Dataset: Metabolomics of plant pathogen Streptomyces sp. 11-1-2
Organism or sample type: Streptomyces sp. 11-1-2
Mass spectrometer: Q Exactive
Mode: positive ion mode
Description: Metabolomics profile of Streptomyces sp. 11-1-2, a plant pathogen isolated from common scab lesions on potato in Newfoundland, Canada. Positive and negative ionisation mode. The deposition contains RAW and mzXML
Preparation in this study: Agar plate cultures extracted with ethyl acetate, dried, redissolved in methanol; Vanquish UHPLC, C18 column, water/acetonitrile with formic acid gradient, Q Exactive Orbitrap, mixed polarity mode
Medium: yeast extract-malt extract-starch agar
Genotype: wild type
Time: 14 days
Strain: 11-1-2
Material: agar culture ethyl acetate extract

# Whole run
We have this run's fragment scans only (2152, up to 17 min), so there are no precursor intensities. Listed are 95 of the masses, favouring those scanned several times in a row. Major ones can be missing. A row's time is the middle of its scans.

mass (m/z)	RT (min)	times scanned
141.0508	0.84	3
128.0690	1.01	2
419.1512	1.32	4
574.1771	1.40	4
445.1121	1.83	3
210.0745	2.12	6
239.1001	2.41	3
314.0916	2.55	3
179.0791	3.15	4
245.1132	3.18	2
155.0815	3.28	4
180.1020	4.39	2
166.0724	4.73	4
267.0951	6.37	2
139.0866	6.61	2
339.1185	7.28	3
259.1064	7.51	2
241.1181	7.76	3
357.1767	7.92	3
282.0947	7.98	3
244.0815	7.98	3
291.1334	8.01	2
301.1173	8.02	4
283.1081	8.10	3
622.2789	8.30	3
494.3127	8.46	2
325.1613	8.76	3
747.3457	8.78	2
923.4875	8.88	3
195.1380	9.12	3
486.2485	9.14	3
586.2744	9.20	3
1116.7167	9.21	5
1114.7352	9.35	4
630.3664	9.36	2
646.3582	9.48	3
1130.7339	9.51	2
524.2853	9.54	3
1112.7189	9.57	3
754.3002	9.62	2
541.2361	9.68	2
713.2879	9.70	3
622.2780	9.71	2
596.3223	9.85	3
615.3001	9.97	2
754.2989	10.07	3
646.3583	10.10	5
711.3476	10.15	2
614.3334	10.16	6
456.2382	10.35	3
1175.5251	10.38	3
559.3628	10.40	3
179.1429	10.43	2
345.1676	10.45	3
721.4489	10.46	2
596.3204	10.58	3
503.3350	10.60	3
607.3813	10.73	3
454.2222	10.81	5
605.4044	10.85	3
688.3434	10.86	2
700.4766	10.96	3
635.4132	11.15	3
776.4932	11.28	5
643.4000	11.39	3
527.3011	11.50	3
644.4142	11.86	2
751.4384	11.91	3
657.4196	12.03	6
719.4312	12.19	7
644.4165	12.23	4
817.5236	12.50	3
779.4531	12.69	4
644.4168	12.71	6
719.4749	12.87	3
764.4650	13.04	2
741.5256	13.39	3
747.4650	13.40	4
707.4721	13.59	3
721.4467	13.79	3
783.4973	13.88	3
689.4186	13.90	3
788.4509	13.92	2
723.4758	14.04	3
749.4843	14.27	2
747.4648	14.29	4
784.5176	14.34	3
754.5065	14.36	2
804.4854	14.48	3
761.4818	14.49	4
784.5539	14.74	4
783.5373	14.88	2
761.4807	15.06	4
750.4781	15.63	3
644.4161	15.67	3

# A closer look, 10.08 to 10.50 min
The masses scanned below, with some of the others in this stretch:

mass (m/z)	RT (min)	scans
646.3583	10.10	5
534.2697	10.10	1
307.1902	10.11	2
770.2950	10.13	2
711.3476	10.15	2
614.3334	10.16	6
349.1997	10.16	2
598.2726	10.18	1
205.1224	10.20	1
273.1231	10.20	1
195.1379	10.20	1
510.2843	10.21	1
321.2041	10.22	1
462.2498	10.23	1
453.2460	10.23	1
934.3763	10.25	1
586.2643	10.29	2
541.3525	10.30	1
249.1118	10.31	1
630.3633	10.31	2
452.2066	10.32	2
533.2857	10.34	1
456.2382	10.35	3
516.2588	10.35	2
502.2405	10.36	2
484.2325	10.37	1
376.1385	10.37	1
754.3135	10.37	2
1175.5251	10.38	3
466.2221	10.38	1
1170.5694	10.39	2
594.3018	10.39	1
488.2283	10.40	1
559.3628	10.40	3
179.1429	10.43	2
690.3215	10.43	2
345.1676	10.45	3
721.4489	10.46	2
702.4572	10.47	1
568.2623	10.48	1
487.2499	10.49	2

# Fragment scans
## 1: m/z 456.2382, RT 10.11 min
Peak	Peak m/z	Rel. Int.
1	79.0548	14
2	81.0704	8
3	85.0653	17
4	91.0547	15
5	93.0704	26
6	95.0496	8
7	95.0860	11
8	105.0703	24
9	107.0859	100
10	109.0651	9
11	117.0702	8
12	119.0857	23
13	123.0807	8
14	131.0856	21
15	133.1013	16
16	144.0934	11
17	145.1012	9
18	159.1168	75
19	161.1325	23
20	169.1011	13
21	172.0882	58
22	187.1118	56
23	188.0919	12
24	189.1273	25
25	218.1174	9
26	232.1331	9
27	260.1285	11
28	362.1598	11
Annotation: Composition C26H34NO6+; not identified further.
Peak formulas, by exact mass: 362.1598 C19H24NO6+ (C7H10 lost) | 260.1285 C15H18NO3+ | 232.1331 C14H18NO2+ | 218.1174 C13H16NO2+ | 189.1273 C13H17O+ | 188.0919 C8H14NO4+ | 187.1118 C13H15O+ | 172.0882 C12H12O+• | 169.1011 C13H13+ | 161.1325 C12H17+ | 159.1168 C12H15+ | 145.1012 C11H13+ | 144.0934 C11H12+• | 133.1013 C10H13+ | 131.0856 C10H11+ | 123.0807 C8H11O+ | 119.0857 C9H11+ | 117.0702 C9H9+ | 109.0651 C7H9O+ | 107.0859 C8H11+ | 105.0703 C8H9+ | 95.0860 C7H11+ | 95.0496 C6H7O+ | 93.0704 C7H9+ | 91.0547 C7H7+ | 85.0653 C5H9O+ | 81.0704 C6H9+ | 79.0548 C6H7+

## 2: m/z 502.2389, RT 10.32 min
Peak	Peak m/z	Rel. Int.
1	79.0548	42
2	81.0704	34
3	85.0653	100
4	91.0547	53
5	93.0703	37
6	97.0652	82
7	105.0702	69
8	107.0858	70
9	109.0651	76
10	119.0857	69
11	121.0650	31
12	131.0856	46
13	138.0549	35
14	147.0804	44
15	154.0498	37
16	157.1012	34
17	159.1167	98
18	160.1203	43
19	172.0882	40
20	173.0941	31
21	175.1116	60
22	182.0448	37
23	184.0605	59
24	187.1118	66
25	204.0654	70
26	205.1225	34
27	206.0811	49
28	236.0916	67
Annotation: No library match. Tentative formulas, best first: C22H36N3O10+, score 0.14. Small ions: 159.1167 C12H15+, 157.1012 C12H13+, 154.0498 C7H8NO3+, 147.0804 C10H11O+, 138.0549 C7H8NO2+, 131.0856 C10H11+, 121.0650 C8H9O+, 119.0857 C9H11+, 109.0651 C7H9O+, 107.0858 C8H11+, 105.0702 C8H9+, 97.0652 C6H9O+, 93.0703 C7H9+, 91.0547 C7H7+, 85.0653 C5H9O+, 81.0704 C6H9+, 79.0548 C6H7+. Often a marker: 91.0547 (benzyl or tropylium); isomers are possible.

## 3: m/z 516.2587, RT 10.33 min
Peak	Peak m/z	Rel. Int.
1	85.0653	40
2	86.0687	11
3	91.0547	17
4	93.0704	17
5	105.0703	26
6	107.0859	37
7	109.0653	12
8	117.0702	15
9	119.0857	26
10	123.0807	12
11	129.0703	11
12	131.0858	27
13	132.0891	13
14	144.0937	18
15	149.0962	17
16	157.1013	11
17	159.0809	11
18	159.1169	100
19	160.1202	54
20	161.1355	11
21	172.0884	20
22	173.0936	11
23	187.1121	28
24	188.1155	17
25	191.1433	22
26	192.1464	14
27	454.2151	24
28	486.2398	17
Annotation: Composition C28H38NO8+; not identified further.
Peak formulas, by exact mass: 191.1433 C13H19O+ | 187.1121 C13H15O+ | 172.0884 C12H12O+• | 159.1169 C12H15+ | 159.0809 C11H11O+ | 157.1013 C12H13+ | 149.0962 C10H13O+ | 144.0937 C11H12+• | 131.0858 C10H11+ | 129.0703 C10H9+ | 123.0807 C8H11O+ | 119.0857 C9H11+ | 117.0702 C9H9+ | 109.0653 C7H9O+ | 107.0859 C8H11+ | 105.0703 C8H9+ | 93.0704 C7H9+ | 91.0547 C7H7+ | 85.0653 C5H9O+

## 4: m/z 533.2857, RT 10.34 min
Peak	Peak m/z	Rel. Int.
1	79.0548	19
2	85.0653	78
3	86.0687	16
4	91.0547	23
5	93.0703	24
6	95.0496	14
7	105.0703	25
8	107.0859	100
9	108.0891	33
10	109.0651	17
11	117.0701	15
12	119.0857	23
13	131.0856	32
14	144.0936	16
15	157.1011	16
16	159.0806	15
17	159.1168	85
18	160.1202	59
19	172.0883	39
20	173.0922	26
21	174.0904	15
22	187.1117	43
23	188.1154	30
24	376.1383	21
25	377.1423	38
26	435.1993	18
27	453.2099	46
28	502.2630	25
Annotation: Best ion formula, uncertain: C28H41N2O8+. Another ion of the same compound would help confirm this.
Peak formulas, by exact mass: 187.1117 C13H15O+ | 173.0922 C7H13N2O3+ | 172.0883 C12H12O+• | 159.1168 C12H15+ | 159.0806 C11H11O+ | 157.1011 C12H13+ | 144.0936 C11H12+• | 131.0856 C10H11+ | 119.0857 C9H11+ | 117.0701 C9H9+ | 109.0651 C7H9O+ | 107.0859 C8H11+ | 105.0703 C8H9+ | 95.0496 C6H7O+ | 93.0703 C7H9+ | 91.0547 C7H7+ | 85.0653 C5H9O+ | 79.0548 C6H7+

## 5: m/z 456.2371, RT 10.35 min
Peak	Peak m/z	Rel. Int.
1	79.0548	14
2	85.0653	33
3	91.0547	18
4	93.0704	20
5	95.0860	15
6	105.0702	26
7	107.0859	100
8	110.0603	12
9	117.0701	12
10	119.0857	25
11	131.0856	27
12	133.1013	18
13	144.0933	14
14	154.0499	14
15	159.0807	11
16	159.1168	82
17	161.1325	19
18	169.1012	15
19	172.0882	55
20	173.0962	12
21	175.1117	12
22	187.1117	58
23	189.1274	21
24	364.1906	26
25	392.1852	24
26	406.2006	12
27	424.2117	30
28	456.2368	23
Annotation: Composition C26H34NO6+; not identified further.
Peak formulas, by exact mass: 456.2368 C26H34NO6+ precursor | 424.2117 C25H30NO5+ (CH4O lost) | 392.1852 C24H26NO4+ | 364.1906 C23H26NO3+ (C3H8O3 lost) | 189.1274 C13H17O+ | 187.1117 C13H15O+ | 175.1117 C12H15O+ | 173.0962 C12H13O+ | 172.0882 C12H12O+• | 169.1012 C13H13+ | 161.1325 C12H17+ | 159.1168 C12H15+ | 159.0807 C11H11O+ | 154.0499 C7H8NO3+ | 144.0933 C11H12+• | 133.1013 C10H13+ | 131.0856 C10H11+ | 119.0857 C9H11+ | 117.0701 C9H9+ | 110.0603 C6H8NO+ | 107.0859 C8H11+ | 105.0702 C8H9+ | 95.0860 C7H11+ | 93.0704 C7H9+ | 91.0547 C7H7+ | 85.0653 C5H9O+ | 79.0548 C6H7+
Ranked candidates for C26H33NO6 [M+H]+: COC1C=CC=CC=CCC(O)C(C)C(O)C(C)=CCCC2=CC(=O)C=C(NC(=O)C1)C2=O (0.12) | other (0.88)

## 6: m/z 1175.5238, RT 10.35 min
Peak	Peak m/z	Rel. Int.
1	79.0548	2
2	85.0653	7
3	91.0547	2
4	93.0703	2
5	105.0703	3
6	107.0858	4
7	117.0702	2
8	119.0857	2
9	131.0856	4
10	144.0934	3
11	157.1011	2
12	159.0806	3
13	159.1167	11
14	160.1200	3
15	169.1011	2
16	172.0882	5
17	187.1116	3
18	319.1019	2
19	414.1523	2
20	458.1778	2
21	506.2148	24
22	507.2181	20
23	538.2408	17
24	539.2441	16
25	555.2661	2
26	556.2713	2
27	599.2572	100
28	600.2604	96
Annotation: Best ion formula, uncertain: C58H80N4NaO20+. Another ion of the same compound would help confirm this. Much of the strong signal is not assigned to this ion.

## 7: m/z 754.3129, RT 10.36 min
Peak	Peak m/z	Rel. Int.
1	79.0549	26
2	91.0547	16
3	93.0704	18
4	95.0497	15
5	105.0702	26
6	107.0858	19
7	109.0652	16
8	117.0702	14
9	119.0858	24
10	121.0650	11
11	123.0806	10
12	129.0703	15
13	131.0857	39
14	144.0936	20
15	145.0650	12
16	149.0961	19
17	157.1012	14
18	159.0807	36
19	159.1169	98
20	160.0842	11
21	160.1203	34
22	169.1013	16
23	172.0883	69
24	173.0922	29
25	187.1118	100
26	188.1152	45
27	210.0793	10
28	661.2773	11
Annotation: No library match. No formula scored well. Small ions: 169.1013 C13H13+, 159.1169 C12H15+, 157.1012 C12H13+, 149.0961 C10H13O+, 131.0857 C10H11+, 129.0703 C10H9+, 123.0806 C8H11O+, 121.0650 C8H9O+, 119.0858 C9H11+, 117.0702 C9H9+, 109.0652 C7H9O+, 107.0858 C8H11+, 105.0702 C8H9+, 95.0497 C6H7O+, 93.0704 C7H9+, 91.0547 C7H7+. Often a marker: 91.0547 (benzyl or tropylium); isomers are possible.

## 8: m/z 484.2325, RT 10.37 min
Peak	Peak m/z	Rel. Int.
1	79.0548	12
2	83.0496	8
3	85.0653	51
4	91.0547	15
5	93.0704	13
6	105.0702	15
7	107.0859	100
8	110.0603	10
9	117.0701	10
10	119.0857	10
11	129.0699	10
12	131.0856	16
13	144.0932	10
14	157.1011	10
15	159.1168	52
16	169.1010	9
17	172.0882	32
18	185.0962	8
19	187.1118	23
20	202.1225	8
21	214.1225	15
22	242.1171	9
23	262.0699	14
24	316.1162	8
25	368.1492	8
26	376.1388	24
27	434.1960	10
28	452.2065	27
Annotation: Best ion formula, uncertain: C27H34NO7+.
Peak formulas, by exact mass: 452.2065 C26H30NO6+ (CH4O lost) | 434.1960 C26H28NO5+ | 376.1388 C19H22NO7+ | 368.1492 C21H22NO5+ | 242.1171 C15H16NO2+ | 214.1225 C14H16NO+ | 202.1225 C13H16NO+ | 187.1118 C13H15O+ | 185.0962 C13H13O+ | 172.0882 C12H12O+• | 169.1010 C13H13+ | 159.1168 C12H15+ | 157.1011 C12H13+ | 131.0856 C10H11+ | 129.0699 C10H9+ | 119.0857 C9H11+ | 117.0701 C9H9+ | 110.0603 C6H8NO+ | 107.0859 C8H11+ | 105.0702 C8H9+ | 93.0704 C7H9+ | 91.0547 C7H7+ | 85.0653 C5H9O+ | 83.0496 C5H7O+ | 79.0548 C6H7+

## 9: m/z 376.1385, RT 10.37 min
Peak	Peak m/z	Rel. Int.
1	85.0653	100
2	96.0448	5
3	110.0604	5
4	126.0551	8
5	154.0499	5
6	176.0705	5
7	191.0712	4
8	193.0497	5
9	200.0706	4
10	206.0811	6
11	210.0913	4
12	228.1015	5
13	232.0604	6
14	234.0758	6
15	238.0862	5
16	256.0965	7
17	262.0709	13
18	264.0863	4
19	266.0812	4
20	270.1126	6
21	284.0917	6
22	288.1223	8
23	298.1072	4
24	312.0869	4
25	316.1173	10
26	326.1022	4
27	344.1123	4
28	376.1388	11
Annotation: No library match. No formula scored well. Small ions: 154.0499 C7H8NO3+, 126.0551 C6H8NO2+, 85.0653 C5H9O+.

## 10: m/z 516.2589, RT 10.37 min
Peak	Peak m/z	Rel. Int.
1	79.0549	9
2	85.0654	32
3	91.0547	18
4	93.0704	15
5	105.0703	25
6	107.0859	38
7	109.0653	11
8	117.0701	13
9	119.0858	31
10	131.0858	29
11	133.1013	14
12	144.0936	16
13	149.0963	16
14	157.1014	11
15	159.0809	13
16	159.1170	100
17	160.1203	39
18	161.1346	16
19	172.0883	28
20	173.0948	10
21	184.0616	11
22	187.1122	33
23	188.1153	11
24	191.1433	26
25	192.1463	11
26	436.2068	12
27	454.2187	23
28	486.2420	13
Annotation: Composition C28H38NO8+; not identified further.
Peak formulas, by exact mass: 191.1433 C13H19O+ | 187.1122 C13H15O+ | 184.0616 C8H10NO4+ | 172.0883 C12H12O+• | 159.1170 C12H15+ | 159.0809 C11H11O+ | 157.1014 C12H13+ | 149.0963 C10H13O+ | 144.0936 C11H12+• | 133.1013 C10H13+ | 131.0858 C10H11+ | 119.0858 C9H11+ | 117.0701 C9H9+ | 109.0653 C7H9O+ | 107.0859 C8H11+ | 105.0703 C8H9+ | 93.0704 C7H9+ | 91.0547 C7H7+ | 85.0654 C5H9O+ | 79.0549 C6H7+

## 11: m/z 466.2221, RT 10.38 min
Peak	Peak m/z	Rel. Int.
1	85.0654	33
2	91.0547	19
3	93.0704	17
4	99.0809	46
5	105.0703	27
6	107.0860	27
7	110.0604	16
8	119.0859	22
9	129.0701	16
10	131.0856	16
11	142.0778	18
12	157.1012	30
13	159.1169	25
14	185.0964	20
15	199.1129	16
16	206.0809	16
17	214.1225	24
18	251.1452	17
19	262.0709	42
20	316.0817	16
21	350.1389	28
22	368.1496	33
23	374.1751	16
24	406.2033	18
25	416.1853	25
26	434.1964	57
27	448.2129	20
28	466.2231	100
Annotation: Composition C27H32NO6+; not identified further.
Peak formulas, by exact mass: 466.2231 C27H32NO6+ precursor | 448.2129 C27H30NO5+ (H2O lost) | 434.1964 C26H28NO5+ (CH4O lost) | 416.1853 C26H26NO4+ | 374.1751 C24H24NO3+ (C3H8O3 lost) | 368.1496 C21H22NO5+ (C6H10O lost) | 350.1389 C21H20NO4+ | 316.0817 C16H14NO6+ | 262.0709 C13H12NO5+ | 214.1225 C14H16NO+ | 206.0809 C11H12NO3+ | 199.1129 C14H15O+ | 185.0964 C13H13O+ | 159.1169 C12H15+ | 157.1012 C12H13+ | 142.0778 C11H10+• | 131.0856 C10H11+ | 129.0701 C10H9+ | 119.0859 C9H11+ | 110.0604 C6H8NO+ | 107.0860 C8H11+ | 105.0703 C8H9+ | 99.0809 C6H11O+ | 93.0704 C7H9+ | 91.0547 C7H7+ | 85.0654 C5H9O+

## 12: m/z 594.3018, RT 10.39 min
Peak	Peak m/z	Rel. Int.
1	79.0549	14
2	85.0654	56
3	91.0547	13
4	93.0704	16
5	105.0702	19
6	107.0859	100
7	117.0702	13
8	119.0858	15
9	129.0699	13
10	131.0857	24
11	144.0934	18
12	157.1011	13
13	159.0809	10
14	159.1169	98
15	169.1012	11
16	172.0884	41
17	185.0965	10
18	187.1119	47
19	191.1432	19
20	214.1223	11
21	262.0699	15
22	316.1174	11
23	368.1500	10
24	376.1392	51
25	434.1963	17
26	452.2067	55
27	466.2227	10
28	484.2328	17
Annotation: Likely formula C29H40N2O10 ([M+NH4]+, ion C29H44N3O10+).
Peak formulas, by exact mass: 484.2328 C27H34NO7+ | 466.2227 C27H32NO6+ | 452.2067 C26H30NO6+ | 434.1963 C26H28NO5+ | 376.1392 C19H22NO7+ | 214.1223 C14H16NO+ | 191.1432 C13H19O+ | 187.1119 C13H15O+ | 185.0965 C13H13O+ | 172.0884 C12H12O+• | 169.1012 C13H13+ | 159.1169 C12H15+ | 159.0809 C11H11O+ | 157.1011 C12H13+ | 144.0934 C11H12+• | 131.0857 C10H11+ | 129.0699 C10H9+ | 119.0858 C9H11+ | 117.0702 C9H9+ | 107.0859 C8H11+ | 105.0702 C8H9+ | 93.0704 C7H9+ | 91.0547 C7H7+ | 85.0654 C5H9O+ | 79.0549 C6H7+

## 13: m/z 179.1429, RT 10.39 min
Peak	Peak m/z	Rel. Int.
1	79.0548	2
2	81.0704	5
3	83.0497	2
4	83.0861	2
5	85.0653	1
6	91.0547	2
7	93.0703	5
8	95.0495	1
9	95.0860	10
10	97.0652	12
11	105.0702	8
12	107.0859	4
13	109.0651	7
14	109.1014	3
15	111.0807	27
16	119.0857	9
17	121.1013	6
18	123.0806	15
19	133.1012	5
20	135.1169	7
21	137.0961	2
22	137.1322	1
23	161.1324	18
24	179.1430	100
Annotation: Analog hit: 10-Hydroxydecanoic acid | O=C(O)CCCCCCCCCO | [M+H-2H2O]+ | delta +26.0157 | +C2H2. That gives C12H19O+. Probably C2H2 more (two carbons and a double bond); the site is not known. The scaffold is a hypothesis.
Peak formulas, by exact mass: 179.1430 C12H19O+ precursor | 161.1324 C12H17+ (H2O lost) | 137.1322 C10H17+ (C2H2O lost) | 137.0961 C9H13O+ (C3H6 lost) | 135.1169 C10H15+ (C2H4O lost) | 133.1012 C10H13+ (C2H6O lost) | 123.0806 C8H11O+ (C4H8 lost) | 121.1013 C9H13+ (C3H6O lost) | 119.0857 C9H11+ (C3H8O lost) | 111.0807 C7H11O+ (C5H8 lost) | 109.1014 C8H13+ (C4H6O lost) | 109.0651 C7H9O+ (C5H10 lost) | 107.0859 C8H11+ (C4H8O lost) | 105.0702 C8H9+ (C4H10O lost) | 97.0652 C6H9O+ (C6H10 lost) | 95.0860 C7H11+ (C5H8O lost) | 95.0495 C6H7O+ (C6H12 lost) | 93.0703 C7H9+ (C5H10O lost) | 91.0547 C7H7+ (C5H12O lost) | 85.0653 C5H9O+ (C7H10 lost) | 83.0861 C6H11+ (C6H8O lost) | 83.0497 C5H7O+ (C7H12 lost) | 81.0704 C6H9+ (C6H10O lost) | 79.0548 C6H7+

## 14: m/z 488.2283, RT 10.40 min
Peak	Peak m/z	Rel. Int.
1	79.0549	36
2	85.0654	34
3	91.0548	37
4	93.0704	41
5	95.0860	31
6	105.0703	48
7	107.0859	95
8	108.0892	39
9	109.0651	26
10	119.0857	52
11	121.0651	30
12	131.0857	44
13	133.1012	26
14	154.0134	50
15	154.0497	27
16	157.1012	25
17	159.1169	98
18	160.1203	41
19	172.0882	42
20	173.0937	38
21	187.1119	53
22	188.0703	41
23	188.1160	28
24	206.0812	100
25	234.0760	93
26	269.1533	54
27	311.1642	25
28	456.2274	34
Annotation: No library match. Tentative formulas, best first: C26H34NO8+, score 0.55. Assuming C26H34NO8+: assigned product ions: 311.1642 C20H23O3+, 269.1533 C18H21O2+, 234.0760 C12H12NO4+, 206.0812 C11H12NO3+, 188.0703 C11H10NO2+, 187.1119 C13H15O+, 159.1169 C12H15+, 157.1012 C12H13+, 154.0497 C7H8NO3+, 154.0134 C6H4NO4+, 133.1012 C10H13+, 131.0857 C10H11+, 121.0651 C8H9O+, 119.0857 C9H11+, 109.0651 C7H9O+, 107.0859 C8H11+, 105.0703 C8H9+, 95.0860 C7H11+, 93.0704 C7H9+, 91.0548 C7H7+, 85.0654 C5H9O+, 79.0549 C6H7+.

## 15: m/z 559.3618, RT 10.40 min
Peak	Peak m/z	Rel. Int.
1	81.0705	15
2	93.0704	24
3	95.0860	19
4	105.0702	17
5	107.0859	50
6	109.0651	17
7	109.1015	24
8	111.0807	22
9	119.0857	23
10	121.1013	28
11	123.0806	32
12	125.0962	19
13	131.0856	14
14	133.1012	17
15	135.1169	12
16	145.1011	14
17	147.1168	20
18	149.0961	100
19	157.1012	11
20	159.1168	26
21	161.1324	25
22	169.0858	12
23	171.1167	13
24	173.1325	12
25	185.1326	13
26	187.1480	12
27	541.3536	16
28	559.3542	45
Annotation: Best ion formula, uncertain: C33H51O7+.
Peak formulas, by exact mass: 541.3536 C33H49O6+ (H2O lost) | 187.1480 C14H19+ | 185.1326 C14H17+ | 173.1325 C13H17+ | 171.1167 C13H15+ | 169.0858 C9H13O3+ | 161.1324 C12H17+ | 159.1168 C12H15+ | 157.1012 C12H13+ | 149.0961 C10H13O+ | 147.1168 C11H15+ | 145.1011 C11H13+ | 135.1169 C10H15+ | 133.1012 C10H13+ | 131.0856 C10H11+ | 125.0962 C8H13O+ | 123.0806 C8H11O+ | 121.1013 C9H13+ | 119.0857 C9H11+ | 111.0807 C7H11O+ | 109.1015 C8H13+ | 109.0651 C7H9O+ | 107.0859 C8H11+ | 105.0702 C8H9+ | 95.0860 C7H11+ | 93.0704 C7H9+ | 81.0705 C6H9+

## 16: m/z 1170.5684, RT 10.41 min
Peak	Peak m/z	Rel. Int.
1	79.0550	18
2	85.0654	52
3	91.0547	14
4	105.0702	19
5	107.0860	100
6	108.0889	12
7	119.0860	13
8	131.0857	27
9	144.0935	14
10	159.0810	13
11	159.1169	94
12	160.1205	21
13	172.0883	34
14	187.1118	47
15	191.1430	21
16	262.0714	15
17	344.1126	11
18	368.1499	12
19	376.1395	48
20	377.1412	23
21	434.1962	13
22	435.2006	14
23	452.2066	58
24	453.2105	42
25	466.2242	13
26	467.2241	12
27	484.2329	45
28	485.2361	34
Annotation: Elutes with scan 12, and the two masses fit one molecule, C29H40N2O10, as [M+NH4]+ there and [2M+NH4]+ here. The ion is then C58H84N5O20+.
Peak formulas, by exact mass: 484.2329 C27H34NO7+ | 452.2066 C26H30NO6+ | 435.2006 C21H29N3O7+• | 434.1962 C26H28NO5+ | 376.1395 C19H22NO7+ | 368.1499 C21H22NO5+ | 344.1126 C18H18NO6+ | 262.0714 C13H12NO5+ | 191.1430 C13H19O+ | 187.1118 C13H15O+ | 172.0883 C12H12O+• | 159.1169 C12H15+ | 159.0810 C11H11O+ | 144.0935 C11H12+• | 131.0857 C10H11+ | 119.0860 C9H11+ | 107.0860 C8H11+ | 105.0702 C8H9+ | 91.0547 C7H7+ | 85.0654 C5H9O+ | 79.0550 C6H7+

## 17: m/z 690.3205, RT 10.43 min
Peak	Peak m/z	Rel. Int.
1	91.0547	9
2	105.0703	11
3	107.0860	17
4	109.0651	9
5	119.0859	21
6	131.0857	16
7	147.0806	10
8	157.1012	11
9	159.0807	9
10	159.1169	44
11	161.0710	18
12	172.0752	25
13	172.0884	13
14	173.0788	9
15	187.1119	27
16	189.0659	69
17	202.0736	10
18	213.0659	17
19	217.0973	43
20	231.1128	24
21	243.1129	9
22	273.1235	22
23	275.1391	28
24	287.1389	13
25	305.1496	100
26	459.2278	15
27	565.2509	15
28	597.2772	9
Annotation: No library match. No formula scored well. Small ions: 159.1169 C12H15+, 157.1012 C12H13+, 131.0857 C10H11+, 119.0859 C9H11+, 109.0651 C7H9O+, 107.0860 C8H11+, 105.0703 C8H9+, 91.0547 C7H7+.

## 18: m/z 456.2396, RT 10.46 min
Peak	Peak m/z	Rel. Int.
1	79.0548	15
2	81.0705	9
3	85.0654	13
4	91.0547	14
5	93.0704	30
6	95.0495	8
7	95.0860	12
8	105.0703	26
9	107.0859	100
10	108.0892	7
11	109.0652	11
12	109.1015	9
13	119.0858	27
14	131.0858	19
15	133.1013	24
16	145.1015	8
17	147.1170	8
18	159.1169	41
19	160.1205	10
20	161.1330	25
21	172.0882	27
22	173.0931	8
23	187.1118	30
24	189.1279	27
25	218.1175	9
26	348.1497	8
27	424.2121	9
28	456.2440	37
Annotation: Composition C26H34NO6+; not identified further.
Peak formulas, by exact mass: 456.2440 C26H34NO6+ precursor | 424.2121 C25H30NO5+ (CH4O lost) | 218.1175 C13H16NO2+ | 189.1279 C13H17O+ | 187.1118 C13H15O+ | 172.0882 C12H12O+• | 161.1330 C12H17+ | 159.1169 C12H15+ | 147.1170 C11H15+ | 145.1015 C11H13+ | 133.1013 C10H13+ | 131.0858 C10H11+ | 119.0858 C9H11+ | 109.1015 C8H13+ | 109.0652 C7H9O+ | 107.0859 C8H11+ | 105.0703 C8H9+ | 95.0860 C7H11+ | 95.0495 C6H7O+ | 93.0704 C7H9+ | 91.0547 C7H7+ | 85.0654 C5H9O+ | 81.0705 C6H9+ | 79.0548 C6H7+

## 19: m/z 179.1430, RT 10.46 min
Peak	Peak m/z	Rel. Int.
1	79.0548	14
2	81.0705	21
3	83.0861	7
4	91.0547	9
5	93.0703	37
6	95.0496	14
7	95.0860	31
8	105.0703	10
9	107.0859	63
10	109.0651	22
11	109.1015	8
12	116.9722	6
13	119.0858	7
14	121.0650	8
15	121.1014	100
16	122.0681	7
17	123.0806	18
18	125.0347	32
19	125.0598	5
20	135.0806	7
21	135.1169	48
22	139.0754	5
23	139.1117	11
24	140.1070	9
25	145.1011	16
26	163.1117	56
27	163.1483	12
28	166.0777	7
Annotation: Composition C12H19O+; not identified further.
Peak formulas, by exact mass: 163.1117 C11H15O+ (CH4 lost) | 145.1011 C11H13+ | 139.1117 C9H15O+ (C3H4 lost) | 135.1169 C10H15+ (C2H4O lost) | 135.0806 C9H11O+ (C3H8 lost) | 123.0806 C8H11O+ (C4H8 lost) | 121.1014 C9H13+ (C3H6O lost) | 121.0650 C8H9O+ (C4H10 lost) | 119.0858 C9H11+ (C3H8O lost) | 109.1015 C8H13+ (C4H6O lost) | 109.0651 C7H9O+ (C5H10 lost) | 107.0859 C8H11+ (C4H8O lost) | 105.0703 C8H9+ (C4H10O lost) | 95.0860 C7H11+ (C5H8O lost) | 95.0496 C6H7O+ (C6H12 lost) | 93.0703 C7H9+ (C5H10O lost) | 91.0547 C7H7+ (C5H12O lost) | 83.0861 C6H11+ (C6H8O lost) | 81.0705 C6H9+ (C6H10O lost) | 79.0548 C6H7+

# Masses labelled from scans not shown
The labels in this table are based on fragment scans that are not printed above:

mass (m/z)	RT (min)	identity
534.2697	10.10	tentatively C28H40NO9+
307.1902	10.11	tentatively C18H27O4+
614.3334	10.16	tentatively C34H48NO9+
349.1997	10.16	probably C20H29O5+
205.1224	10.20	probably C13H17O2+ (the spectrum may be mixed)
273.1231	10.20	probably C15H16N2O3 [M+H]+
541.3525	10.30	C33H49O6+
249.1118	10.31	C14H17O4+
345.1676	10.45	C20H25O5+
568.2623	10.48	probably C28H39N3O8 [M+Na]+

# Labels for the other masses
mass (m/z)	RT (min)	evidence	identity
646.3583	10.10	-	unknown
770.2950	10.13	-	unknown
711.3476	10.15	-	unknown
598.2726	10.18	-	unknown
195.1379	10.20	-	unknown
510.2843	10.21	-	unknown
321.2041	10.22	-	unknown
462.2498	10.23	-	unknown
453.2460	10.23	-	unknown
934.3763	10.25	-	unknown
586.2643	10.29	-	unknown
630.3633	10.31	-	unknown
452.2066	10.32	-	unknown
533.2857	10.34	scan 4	tentatively C28H41N2O8+
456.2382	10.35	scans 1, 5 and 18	C26H34NO6+
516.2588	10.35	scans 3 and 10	C28H38NO8+
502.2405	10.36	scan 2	unknown
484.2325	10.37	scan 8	tentatively C27H34NO7+
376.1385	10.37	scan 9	unknown
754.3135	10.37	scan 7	unknown
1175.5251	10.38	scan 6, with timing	probably [2M+Na]+ of the molecule that gives 594.3018 (C29H40N2O10)
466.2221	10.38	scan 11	C27H32NO6+
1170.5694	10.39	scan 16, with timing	probably [2M+NH4]+ of the molecule that gives 594.3018 (C29H40N2O10)
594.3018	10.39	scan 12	probably C29H40N2O10 [M+NH4]+
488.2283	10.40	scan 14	unknown
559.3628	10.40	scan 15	tentatively C33H51O7+
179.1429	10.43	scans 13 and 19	C12H19O+
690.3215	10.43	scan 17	unknown
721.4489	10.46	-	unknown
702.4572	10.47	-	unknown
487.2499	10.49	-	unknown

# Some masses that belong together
- At 10.39 min, 3 masses probably come from one molecule, C29H40N2O10: 594.3018 [M+NH4]+, 1175.5251 [2M+Na]+ and 1170.5694 [2M+NH4]+.